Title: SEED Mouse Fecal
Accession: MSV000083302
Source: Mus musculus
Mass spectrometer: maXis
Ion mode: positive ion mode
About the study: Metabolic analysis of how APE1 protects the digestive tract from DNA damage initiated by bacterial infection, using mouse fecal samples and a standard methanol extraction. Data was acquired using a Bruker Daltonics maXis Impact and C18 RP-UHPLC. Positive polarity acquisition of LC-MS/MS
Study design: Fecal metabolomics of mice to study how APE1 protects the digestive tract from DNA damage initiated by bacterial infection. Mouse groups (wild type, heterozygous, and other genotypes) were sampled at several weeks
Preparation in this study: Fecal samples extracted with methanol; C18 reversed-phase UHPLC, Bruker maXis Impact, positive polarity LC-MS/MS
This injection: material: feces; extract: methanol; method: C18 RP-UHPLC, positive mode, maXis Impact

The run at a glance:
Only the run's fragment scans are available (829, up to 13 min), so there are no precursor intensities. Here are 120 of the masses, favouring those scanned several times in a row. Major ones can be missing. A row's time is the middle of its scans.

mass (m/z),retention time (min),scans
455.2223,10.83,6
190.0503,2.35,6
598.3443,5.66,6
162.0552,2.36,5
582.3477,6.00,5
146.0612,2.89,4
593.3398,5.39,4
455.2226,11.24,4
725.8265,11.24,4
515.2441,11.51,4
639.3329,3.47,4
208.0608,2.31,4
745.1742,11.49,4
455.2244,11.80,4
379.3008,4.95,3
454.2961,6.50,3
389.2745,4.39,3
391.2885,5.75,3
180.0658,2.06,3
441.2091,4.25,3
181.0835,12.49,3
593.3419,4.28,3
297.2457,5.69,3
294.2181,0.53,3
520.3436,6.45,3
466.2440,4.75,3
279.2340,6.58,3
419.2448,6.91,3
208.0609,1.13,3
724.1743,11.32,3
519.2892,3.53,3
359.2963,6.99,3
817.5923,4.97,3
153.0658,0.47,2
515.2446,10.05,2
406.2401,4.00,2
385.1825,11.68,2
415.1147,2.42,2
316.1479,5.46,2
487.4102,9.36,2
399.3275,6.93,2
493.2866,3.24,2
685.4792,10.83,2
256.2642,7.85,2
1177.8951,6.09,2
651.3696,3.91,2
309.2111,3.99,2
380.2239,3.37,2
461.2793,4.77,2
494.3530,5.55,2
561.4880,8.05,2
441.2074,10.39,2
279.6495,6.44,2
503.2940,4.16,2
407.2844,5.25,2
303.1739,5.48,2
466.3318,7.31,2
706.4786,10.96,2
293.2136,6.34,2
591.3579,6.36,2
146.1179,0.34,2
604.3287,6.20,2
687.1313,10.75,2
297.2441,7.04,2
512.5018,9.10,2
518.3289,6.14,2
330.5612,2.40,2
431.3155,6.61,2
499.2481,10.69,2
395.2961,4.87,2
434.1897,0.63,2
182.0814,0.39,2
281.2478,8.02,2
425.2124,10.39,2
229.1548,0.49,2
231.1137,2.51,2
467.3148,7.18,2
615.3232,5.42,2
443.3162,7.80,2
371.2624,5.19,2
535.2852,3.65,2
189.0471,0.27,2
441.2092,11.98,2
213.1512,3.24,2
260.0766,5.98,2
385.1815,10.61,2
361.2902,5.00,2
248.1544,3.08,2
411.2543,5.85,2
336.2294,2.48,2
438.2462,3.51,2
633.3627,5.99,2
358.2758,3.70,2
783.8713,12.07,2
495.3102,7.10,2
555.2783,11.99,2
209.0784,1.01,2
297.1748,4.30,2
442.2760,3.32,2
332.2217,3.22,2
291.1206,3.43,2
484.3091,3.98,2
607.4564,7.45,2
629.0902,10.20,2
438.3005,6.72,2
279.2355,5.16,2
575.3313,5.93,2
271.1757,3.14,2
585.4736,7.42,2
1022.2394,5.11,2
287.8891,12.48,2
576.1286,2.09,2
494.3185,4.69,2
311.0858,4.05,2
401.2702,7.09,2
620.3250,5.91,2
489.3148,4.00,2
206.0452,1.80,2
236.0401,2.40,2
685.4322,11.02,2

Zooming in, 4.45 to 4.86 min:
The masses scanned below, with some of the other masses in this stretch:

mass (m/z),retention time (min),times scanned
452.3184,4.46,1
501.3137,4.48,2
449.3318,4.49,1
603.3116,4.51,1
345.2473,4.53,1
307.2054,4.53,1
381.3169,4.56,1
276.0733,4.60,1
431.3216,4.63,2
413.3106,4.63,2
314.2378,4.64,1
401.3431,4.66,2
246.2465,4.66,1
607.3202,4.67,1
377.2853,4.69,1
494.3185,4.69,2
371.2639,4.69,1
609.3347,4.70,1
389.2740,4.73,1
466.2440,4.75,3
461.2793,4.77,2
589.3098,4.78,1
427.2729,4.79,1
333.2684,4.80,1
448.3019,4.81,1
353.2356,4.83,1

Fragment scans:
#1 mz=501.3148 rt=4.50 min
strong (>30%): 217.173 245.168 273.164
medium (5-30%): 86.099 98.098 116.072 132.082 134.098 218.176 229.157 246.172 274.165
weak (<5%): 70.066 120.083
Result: Small ions: 116.072 C5H10NO2+, 98.098 C6H12N+, 86.099 C5H12N+.

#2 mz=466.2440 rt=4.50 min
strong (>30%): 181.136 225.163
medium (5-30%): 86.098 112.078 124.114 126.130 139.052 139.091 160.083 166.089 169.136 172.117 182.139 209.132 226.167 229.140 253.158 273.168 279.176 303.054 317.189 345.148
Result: C23H36N3O5S+; most likely C23H35N3O5S as [M+H]+. No structure assigned. (p = 0.89).
Assigned peaks: 86.098 = C5H12N+ | 112.078 = C6H10NO+ | 124.114 = C8H14N+ | 126.130 = C8H16N+ | 169.136 = C9H17N2O+ | 172.117 = C9H18NS+ | 181.136 = C10H17N2O+ | 229.140 = C11H21N2OS+

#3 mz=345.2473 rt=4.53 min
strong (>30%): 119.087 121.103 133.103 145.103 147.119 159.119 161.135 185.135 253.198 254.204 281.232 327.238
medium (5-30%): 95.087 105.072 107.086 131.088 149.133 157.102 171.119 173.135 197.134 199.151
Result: Composition C22H33O3+; not identified further. (p = 1.00).
Assigned peaks: 95.087 = C7H11+ | 105.072 = C8H9+ | 107.086 = C8H11+ | 119.087 = C9H11+ | 121.103 = C9H13+ | 131.088 = C10H11+ | 133.103 = C10H13+ | 145.103 = C11H13+ | 147.119 = C11H15+ (loss of C11H18O3) | 149.133 = C11H17+ (loss of C11H16O3) | 157.102 = C12H13+ (loss of C10H20O3) | 159.119 = C12H15+ (loss of C10H18O3) | 171.119 = C13H15+ (loss of C9H18O3) | 173.135 = C13H17+ (loss of C9H16O3) | 185.135 = C14H17+ (loss of C8H16O3) | 197.134 = C15H17+ (loss of C7H16O3) | 199.151 = C15H19+ (loss of C7H14O3) | 253.198 = C19H25+ (loss of C3H8O3)
Ranked candidates: Dinorhyocholic acid, CC(C(=O)O)C1CCC2C3C(O)C(O)C4CC(O)CCC4(C)C3CCC12C as [M+H-2H2O]+ 17% | CC1C(=O)OC2CC3C4CCC5CC6OC6CC5(C)C4CCC3(C)C21 as [M+H]+ 9% | CC1C(=O)OC2CC3C4CCC5CC(O)C(O)CC5(C)C4CCC3(C)C21 as [M+H-H2O]+ 7% | CC(C(=O)O)C1CCC2C3CC(=O)C45CC4CCC5(C)C3CCC12C as [M+H]+ 4% | CC1C(=O)OC2CC3C4CCC5CC(=O)CCC5(C)C4CCC3(C)C21 as [M+H]+ 4% | not listed 59%

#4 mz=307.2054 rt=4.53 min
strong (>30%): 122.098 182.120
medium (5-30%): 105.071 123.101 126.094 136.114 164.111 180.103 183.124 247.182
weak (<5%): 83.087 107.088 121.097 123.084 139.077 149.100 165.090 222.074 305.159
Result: Best ion formula, uncertain: C17H27N2O3+. (p = 0.51).
Assigned peaks: 83.087 = C6H11+ | 105.071 = C8H9+ | 122.098 = C8H12N+ (loss of C9H15NO3) | 136.114 = C9H14N+ (loss of C8H13NO3) | 180.103 = C10H14NO2+ (loss of C7H13NO) | 182.120 = C10H16NO2+ (loss of C7H11NO) | 247.182 = C15H23N2O+ (loss of C2H4O2)

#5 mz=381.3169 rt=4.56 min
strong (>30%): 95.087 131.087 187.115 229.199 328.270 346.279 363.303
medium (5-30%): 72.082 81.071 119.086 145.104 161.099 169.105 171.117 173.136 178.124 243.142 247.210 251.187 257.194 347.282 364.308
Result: Best ion formula, uncertain: C22H41N2O3+. (p = 0.69).
Assigned peaks: 72.082 = C4H10N+ | 81.071 = C6H9+ | 95.087 = C7H11+ | 119.086 = C9H11+ | 131.087 = C10H11+ | 171.117 = C13H15+ | 178.124 = C11H16NO+ | 346.279 = C22H36NO2+ (loss of H2O + NH3) | 363.303 = C22H39N2O2+ (loss of H2O)

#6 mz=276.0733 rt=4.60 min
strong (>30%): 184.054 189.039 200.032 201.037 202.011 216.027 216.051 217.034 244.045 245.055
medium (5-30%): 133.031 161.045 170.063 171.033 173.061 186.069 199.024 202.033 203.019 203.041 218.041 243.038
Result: Best ion formula, uncertain: C14H14NO3S+. (p = 0.89).
Assigned peaks: 173.061 = C11H9O2+ (loss of C3H5NOS) | 189.039 = C11H9OS+ (loss of C3H5NO2) | 199.024 = C12H7OS+ (loss of C2H7NO2) | 202.033 = C11H8NOS+ (loss of C3H6O2) | 203.019 = C11H7O2S+ (loss of C3H7NO) | 216.051 = C12H10NOS+ (loss of C2H4O2) | 217.034 = C12H9O2S+ (loss of C2H5NO) | 244.045 = C13H10NO2S+ (loss of CH4O)

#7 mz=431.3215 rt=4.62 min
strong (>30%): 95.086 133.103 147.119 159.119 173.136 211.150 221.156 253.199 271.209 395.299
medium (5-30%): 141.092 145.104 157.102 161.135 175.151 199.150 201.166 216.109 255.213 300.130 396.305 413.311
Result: Composition C27H43O4+; not identified further. (p = 1.00). Class: Steroids and steroid derivatives.
Assigned peaks: 95.086 = C7H11+ | 133.103 = C10H13+ | 141.092 = C8H13O2+ | 145.104 = C11H13+ | 157.102 = C12H13+ | 159.119 = C12H15+ | 161.135 = C12H17+ | 199.150 = C15H19+ | 201.166 = C15H21+ | 211.150 = C16H19+ | 221.156 = C14H21O2+ | 253.199 = C19H25+ (loss of C8H18O4) | 255.213 = C19H27+ (loss of C8H16O4) | 271.209 = C19H27O+ (loss of C8H16O3) | 395.299 = C27H39O2+ (loss of 2 H2O) | 413.311 = C27H41O3+ (loss of H2O)

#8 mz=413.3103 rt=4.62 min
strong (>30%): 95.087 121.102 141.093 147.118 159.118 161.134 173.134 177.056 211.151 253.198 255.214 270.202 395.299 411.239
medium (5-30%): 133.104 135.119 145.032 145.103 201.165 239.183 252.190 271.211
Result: Composition C27H41O3+; not identified further. (p = 1.00). Class: Steroids and steroid derivatives.
Assigned peaks: 95.087 = C7H11+ | 121.102 = C9H13+ | 135.119 = C10H15+ | 141.093 = C8H13O2+ | 145.103 = C11H13+ | 147.118 = C11H15+ | 159.118 = C12H15+ | 161.134 = C12H17+ | 173.134 = C13H17+ | 177.056 = C10H9O3+ | 201.165 = C15H21+ | 211.151 = C16H19+ | 239.183 = C18H23+ (loss of C9H18O3) | 253.198 = C19H25+ (loss of C8H16O3) | 255.214 = C19H27+ (loss of C8H14O3) | 395.299 = C27H39O2+ (loss of H2O)

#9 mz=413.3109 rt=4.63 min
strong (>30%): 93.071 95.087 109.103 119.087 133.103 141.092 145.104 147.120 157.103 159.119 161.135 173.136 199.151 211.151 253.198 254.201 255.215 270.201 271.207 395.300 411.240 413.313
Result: Composition C27H41O3+; not identified further. (p = 0.93). Class: Steroids and steroid derivatives. A better scan would help confirm this.
Assigned peaks: 93.071 = C7H9+ | 95.087 = C7H11+ | 109.103 = C8H13+ | 119.087 = C9H11+ | 133.103 = C10H13+ | 141.092 = C8H13O2+ | 145.104 = C11H13+ | 157.103 = C12H13+ | 159.119 = C12H15+ | 161.135 = C12H17+ | 199.151 = C15H19+ | 211.151 = C16H19+ | 253.198 = C19H25+ (loss of C8H16O3) | 255.215 = C19H27+ (loss of C8H14O3) | 271.207 = C19H27O+ (loss of C8H14O2) | 395.300 = C27H39O2+ (loss of H2O)

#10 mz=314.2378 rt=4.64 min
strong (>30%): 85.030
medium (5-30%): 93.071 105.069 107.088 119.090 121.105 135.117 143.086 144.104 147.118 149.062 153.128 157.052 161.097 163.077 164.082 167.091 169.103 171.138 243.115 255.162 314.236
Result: Composition C17H32NO4+; not identified further. (p = 0.91). Class: Fatty Acyls. A better scan would help confirm this.
Assigned peaks: 85.030 = C4H5O2+ | 93.071 = C7H9+ | 105.069 = C8H9+ | 135.117 = C10H15+ (loss of C7H17NO4) | 143.086 = C11H11+ | 144.104 = C7H14NO2+ (loss of C10H18O2) | 147.118 = C11H15+ | 149.062 = C9H9O2+ | 153.128 = C10H17O+ (loss of C7H15NO3) | 157.052 = C7H9O4+ (loss of C10H23N) | 161.097 = C11H13O+ | 163.077 = C10H11O2+ | 169.103 = C13H13+ | 171.138 = C10H19O2+ (loss of C7H13NO2) | 255.162 = C14H23O4+ (loss of C3H9N) | 314.236 = C17H32NO4+ (precursor)

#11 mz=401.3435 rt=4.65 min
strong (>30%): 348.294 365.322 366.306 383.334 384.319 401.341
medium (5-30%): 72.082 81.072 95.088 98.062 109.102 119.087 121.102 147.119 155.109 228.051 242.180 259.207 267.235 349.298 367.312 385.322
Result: C22H45N2O4+; most likely C22H44N2O4 as [M+H]+. No structure assigned. (p = 0.89).
Assigned peaks: 72.082 = C4H10N+ | 81.072 = C6H9+ | 95.088 = C7H11+ | 98.062 = C5H8NO+ | 109.102 = C8H13+ | 119.087 = C9H11+ | 121.102 = C9H13+ | 147.119 = C11H15+ | 155.109 = C9H15O2+ | 267.235 = C17H31O2+ (loss of C5H14N2O2) | 348.294 = C22H38NO2+ (loss of 2 H2O + NH3) | 365.322 = C22H41N2O2+ (loss of 2 H2O) | 366.306 = C22H40NO3+ (loss of H2O + NH3) | 401.341 = C22H45N2O4+ (precursor)

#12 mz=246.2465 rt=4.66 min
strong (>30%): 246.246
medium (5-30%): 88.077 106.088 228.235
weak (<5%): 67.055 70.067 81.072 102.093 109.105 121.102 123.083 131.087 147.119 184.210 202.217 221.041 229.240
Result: Composition C14H32NO2+; not identified further. (p = 1.00).
Assigned peaks: 67.055 = C5H7+ | 81.072 = C6H9+ | 121.102 = C9H13+ | 202.217 = C12H28NO+ (loss of C2H4O) | 228.235 = C14H30NO+ (loss of H2O) | 246.246 = C14H32NO2+ (precursor)

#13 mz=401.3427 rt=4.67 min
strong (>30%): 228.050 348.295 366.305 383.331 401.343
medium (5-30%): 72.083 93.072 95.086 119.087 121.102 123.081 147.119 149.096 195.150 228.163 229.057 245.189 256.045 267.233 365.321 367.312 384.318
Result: C22H45N2O4+; most likely C22H44N2O4 as [M+H]+. No structure assigned. (p = 0.92).
Assigned peaks: 72.083 = C4H10N+ | 93.072 = C7H9+ | 95.086 = C7H11+ | 119.087 = C9H11+ | 121.102 = C9H13+ | 123.081 = C8H11O+ | 147.119 = C11H15+ | 149.096 = C10H13O+ | 195.150 = C11H19N2O+ | 245.189 = C12H25N2O3+ (loss of C10H20O) | 267.233 = C17H31O2+ (loss of C5H14N2O2) | 348.295 = C22H38NO2+ (loss of 2 H2O + NH3) | 365.321 = C22H41N2O2+ (loss of 2 H2O) | 366.305 = C22H40NO3+ (loss of H2O + NH3) | 383.331 = C22H43N2O3+ (loss of H2O) | 401.343 = C22H45N2O4+ (precursor)

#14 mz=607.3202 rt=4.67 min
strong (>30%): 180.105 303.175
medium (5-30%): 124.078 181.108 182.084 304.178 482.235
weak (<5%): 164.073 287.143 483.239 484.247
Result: C33H43N4O7+; most likely C33H42N4O7 as [M+H]+. No structure assigned. (p = 0.89). Class: Tetrapyrroles and derivatives.
Assigned peaks: 124.078 = C7H10NO+ | 164.073 = C9H10NO2+ | 180.105 = C10H14NO2+ | 182.084 = C9H12NO3+

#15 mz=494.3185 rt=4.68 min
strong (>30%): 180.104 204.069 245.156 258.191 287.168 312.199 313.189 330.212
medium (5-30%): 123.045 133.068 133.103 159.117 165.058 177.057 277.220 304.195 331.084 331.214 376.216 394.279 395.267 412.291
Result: Best ion formula, uncertain: C27H44NO7+. A better scan would help confirm this. (p = 0.61).
Assigned peaks: 123.045 = C7H7O2+ | 133.103 = C10H13+ | 159.117 = C12H15+ | 177.057 = C10H9O3+ | 180.104 = C10H14NO2+ | 245.156 = C16H21O2+ | 277.220 = C18H29O2+ | 287.168 = C18H23O3+ | 304.195 = C18H26NO3+ (loss of C9H18O4) | 312.199 = C13H30NO7+ (loss of C14H14) | 330.212 = C20H28NO3+ (loss of C7H16O4) | 376.216 = C21H30NO5+ (loss of C6H14O2) | 412.291 = C26H38NO3+

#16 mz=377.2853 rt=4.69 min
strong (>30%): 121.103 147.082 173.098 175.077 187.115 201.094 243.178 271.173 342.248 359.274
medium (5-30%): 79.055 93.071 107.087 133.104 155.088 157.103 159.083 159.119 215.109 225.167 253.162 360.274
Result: C22H37N2O3+; most likely C22H36N2O3 as [M+H]+. No structure assigned. (p = 0.89).
Assigned peaks: 79.055 = C6H7+ | 93.071 = C7H9+ | 107.087 = C8H11+ | 121.103 = C9H13+ | 147.082 = C10H11O+ | 155.088 = C12H11+ | 157.103 = C12H13+ | 159.083 = C11H11O+ | 159.119 = C12H15+ | 173.098 = C12H13O+ | 175.077 = C11H11O2+ | 201.094 = C13H13O2+ | 243.178 = C17H23O+ (loss of C5H14N2O2) | 342.248 = C22H32NO2+ (loss of H2O + NH3) | 359.274 = C22H35N2O2+ (loss of H2O)

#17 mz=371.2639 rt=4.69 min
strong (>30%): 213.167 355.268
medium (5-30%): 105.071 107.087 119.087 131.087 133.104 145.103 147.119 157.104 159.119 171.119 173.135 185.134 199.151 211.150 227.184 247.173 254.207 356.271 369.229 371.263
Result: C24H35O3+; most likely C24H38O5 as [M+H-2H2O]+. No structure assigned. (p = 0.76). Class: Steroids and steroid derivatives.
Assigned peaks: 105.071 = C8H9+ | 107.087 = C8H11+ | 119.087 = C9H11+ | 131.087 = C10H11+ | 145.103 = C11H13+ | 147.119 = C11H15+ | 157.104 = C12H13+ | 159.119 = C12H15+ | 171.119 = C13H15+ | 173.135 = C13H17+ (loss of C11H18O3) | 185.134 = C14H17+ (loss of C10H18O3) | 199.151 = C15H19+ (loss of C9H16O3) | 211.150 = C16H19+ (loss of C8H16O3) | 213.167 = C16H21+ (loss of C8H14O3) | 247.173 = C16H23O2+ (loss of C8H12O) | 371.263 = C24H35O3+ (precursor)

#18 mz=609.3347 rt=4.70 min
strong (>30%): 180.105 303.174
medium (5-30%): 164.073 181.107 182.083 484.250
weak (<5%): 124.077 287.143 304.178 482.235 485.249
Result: C33H45N4O7+; most likely C33H44N4O7 as [M+H]+. No structure assigned. (p = 0.86). Class: Tetrapyrroles and derivatives.
Assigned peaks: 124.077 = C7H10NO+ | 164.073 = C9H10NO2+ | 180.105 = C10H14NO2+ | 182.083 = C9H12NO3+

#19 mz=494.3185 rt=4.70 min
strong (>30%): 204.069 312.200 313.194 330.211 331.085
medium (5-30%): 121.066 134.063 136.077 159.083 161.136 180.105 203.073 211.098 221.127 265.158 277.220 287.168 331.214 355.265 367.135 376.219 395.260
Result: Best ion formula, uncertain: C27H44NO7+. A better scan would help confirm this. (p = 0.53).
Assigned peaks: 121.066 = C8H9O+ | 136.077 = C8H10NO+ | 211.098 = C11H15O4+ | 265.158 = C19H21O+ | 277.220 = C18H29O2+ | 287.168 = C18H23O3+ | 312.200 = C13H30NO7+ (loss of C14H14) | 330.211 = C20H28NO3+ (loss of C7H16O4) | 355.265 = C24H35O2+ (loss of C3H9NO5) | 395.260 = C26H35O3+

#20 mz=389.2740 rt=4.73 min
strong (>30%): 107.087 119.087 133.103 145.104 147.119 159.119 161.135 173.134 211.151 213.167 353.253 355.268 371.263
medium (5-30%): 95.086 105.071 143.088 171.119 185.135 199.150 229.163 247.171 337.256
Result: Elutes with scan 17, and the two masses fit one molecule, C24H38O5, as [M+H-2H2O]+ there and [M+H-H2O]+ here. So this ion is probably C24H37O4+.
Assigned peaks: 95.086 = C7H11+ | 105.071 = C8H9+ | 107.087 = C8H11+ | 119.087 = C9H11+ | 133.103 = C10H13+ | 143.088 = C11H11+ | 145.104 = C11H13+ | 159.119 = C12H15+ | 161.135 = C12H17+ | 171.119 = C13H15+ | 173.134 = C13H17+ | 185.135 = C14H17+ | 199.150 = C15H19+ (loss of C9H18O4) | 211.151 = C16H19+ (loss of C8H18O4) | 213.167 = C16H21+ (loss of C8H16O4) | 247.171 = C16H23O2+ (loss of C8H14O2) | 353.253 = C24H33O2+ (loss of 2 H2O) | 371.263 = C24H35O3+ (loss of H2O)

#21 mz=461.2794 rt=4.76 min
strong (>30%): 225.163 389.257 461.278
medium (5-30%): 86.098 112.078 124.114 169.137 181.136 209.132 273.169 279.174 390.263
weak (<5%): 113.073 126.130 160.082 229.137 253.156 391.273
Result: Best ion formula, uncertain: C21H42NaO9+. A better scan would help confirm this. (p = 0.53).
Ranked candidates for C21H42O9 [M+Na]+: CCCCCCOCCOCCOCCOCCOCCOCCOCCC(=O)O 17% | CC(O)COC(C)COC(C)COC(C)COC(C)COC(C)COCCC(=O)O 8% | not listed 75%

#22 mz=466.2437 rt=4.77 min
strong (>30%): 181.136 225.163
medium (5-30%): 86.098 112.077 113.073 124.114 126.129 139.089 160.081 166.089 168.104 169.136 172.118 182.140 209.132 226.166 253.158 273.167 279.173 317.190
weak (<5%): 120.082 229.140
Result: C23H36N3O5S+; most likely C23H35N3O5S as [M+H]+. No structure assigned. (p = 0.91).
Assigned peaks: 86.098 = C5H12N+ | 112.077 = C6H10NO+ | 113.073 = C5H9N2O+ | 120.082 = C8H10N+ | 124.114 = C8H14N+ | 126.129 = C8H16N+ | 139.089 = C7H11N2O+ | 160.081 = C7H14NOS+ | 168.104 = C9H14NO2+ | 169.136 = C9H17N2O+ | 172.118 = C9H18NS+ | 181.136 = C10H17N2O+ | 229.140 = C11H21N2OS+

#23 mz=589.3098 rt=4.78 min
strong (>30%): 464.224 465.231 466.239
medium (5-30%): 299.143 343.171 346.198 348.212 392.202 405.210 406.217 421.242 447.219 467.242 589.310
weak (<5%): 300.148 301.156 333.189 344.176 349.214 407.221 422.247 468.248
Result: C33H41N4O6+; most likely C33H40N4O6 as [M+H]+. No structure assigned. (p = 0.87). Class: Tetrapyrroles and derivatives.
Assigned peaks: 333.189 = C23H25O2+ | 344.176 = C22H22N3O+ | 346.198 = C15H28N3O6+ | 405.210 = C26H29O4+ (loss of C7H12N4O2) | 447.219 = C28H31O5+ (loss of C5H10N4O) | 465.231 = C28H33O6+ (loss of C5H8N4) | 589.310 = C33H41N4O6+ (precursor)
Ranked candidates for C33H40N4O6 [M+H]+: CC=C1C(=CC2=NC(=Cc3[nH]c(CC4NC(=O)C(CC)=C4C)c(C)c3CCC(=O)O)C(CCC(=O)O)=C2C)NC(=O)C1C (in silico) 13% | not listed 87%

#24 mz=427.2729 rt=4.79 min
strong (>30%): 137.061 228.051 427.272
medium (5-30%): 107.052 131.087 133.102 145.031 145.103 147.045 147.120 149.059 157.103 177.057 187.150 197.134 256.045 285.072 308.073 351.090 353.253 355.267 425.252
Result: Small ions: 133.102 C10H13+.

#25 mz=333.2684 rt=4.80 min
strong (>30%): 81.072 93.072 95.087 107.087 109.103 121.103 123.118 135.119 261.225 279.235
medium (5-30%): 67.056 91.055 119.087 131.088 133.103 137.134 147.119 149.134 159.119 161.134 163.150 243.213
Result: C18H37O5+; most likely C18H36O5 as [M+H]+. No structure assigned. (p = 0.98). Class: Fatty Acyls.
Assigned peaks: 67.056 = C5H7+ | 81.072 = C6H9+ | 91.055 = C7H7+ | 93.072 = C7H9+ | 95.087 = C7H11+ | 107.087 = C8H11+ | 109.103 = C8H13+ | 119.087 = C9H11+ | 121.103 = C9H13+ | 123.118 = C9H15+ | 131.088 = C10H11+ | 133.103 = C10H13+ | 135.119 = C10H15+ | 137.134 = C10H17+ | 147.119 = C11H15+ | 149.134 = C11H17+ | 159.119 = C12H15+ | 161.134 = C12H17+ | 163.150 = C12H19+ | 243.213 = C18H27+ | 261.225 = C18H29O+ | 279.235 = C18H31O2+ (loss of 3 H2O)

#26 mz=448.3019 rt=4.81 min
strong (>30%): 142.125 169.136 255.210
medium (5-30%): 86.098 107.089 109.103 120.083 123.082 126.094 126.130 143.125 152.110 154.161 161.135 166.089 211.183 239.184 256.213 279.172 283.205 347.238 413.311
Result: Small ions: 154.161 C10H20N+, 142.125 C8H16NO+, 126.130 C8H16N+, 109.103 C8H13+, 86.098 C5H12N+.

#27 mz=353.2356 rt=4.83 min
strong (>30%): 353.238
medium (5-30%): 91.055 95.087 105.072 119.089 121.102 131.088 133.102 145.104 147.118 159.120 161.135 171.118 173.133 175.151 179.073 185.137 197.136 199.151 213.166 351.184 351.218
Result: Best ion formula, uncertain: C20H33O5+. (p = 0.56).
Assigned peaks: 91.055 = C7H7+ | 95.087 = C7H11+ | 121.102 = C9H13+ | 131.088 = C10H11+ | 133.102 = C10H13+ | 145.104 = C11H13+ | 147.118 = C11H15+ | 161.135 = C12H17+ (loss of C8H16O5) | 171.118 = C13H15+ | 173.133 = C13H17+ (loss of C7H16O5) | 353.238 = C20H33O5+ (precursor)

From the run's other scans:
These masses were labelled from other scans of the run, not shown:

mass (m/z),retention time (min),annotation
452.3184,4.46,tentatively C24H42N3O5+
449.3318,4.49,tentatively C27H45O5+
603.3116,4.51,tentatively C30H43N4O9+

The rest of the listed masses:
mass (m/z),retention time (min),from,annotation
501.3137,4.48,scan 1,unlabelled
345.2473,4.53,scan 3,C22H33O3+
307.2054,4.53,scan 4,tentatively C17H27N2O3+
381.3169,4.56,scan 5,tentatively C22H41N2O3+
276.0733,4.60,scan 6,tentatively C14H14NO3S+
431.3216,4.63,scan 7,C27H43O4+
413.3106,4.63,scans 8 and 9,C27H41O3+
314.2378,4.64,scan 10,probably C17H32NO4+
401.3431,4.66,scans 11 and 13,probably C22H44N2O4 [M+H]+
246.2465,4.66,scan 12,C14H32NO2+
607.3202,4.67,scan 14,probably C33H42N4O7 [M+H]+
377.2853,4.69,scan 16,probably C22H36N2O3 [M+H]+
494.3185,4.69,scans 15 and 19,tentatively C27H44NO7+
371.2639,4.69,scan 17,probably C24H38O5 [M+H-2H2O]+
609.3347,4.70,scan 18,probably C33H44N4O7 [M+H]+
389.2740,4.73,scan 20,probably C24H37O4+
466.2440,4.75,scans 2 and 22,probably C23H35N3O5S [M+H]+
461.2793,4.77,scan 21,tentatively C21H42NaO9+
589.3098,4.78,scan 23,probably C33H40N4O6 [M+H]+
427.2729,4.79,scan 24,unlabelled
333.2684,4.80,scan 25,probably C18H36O5 [M+H]+
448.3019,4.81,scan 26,unlabelled
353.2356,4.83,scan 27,tentatively C20H33O5+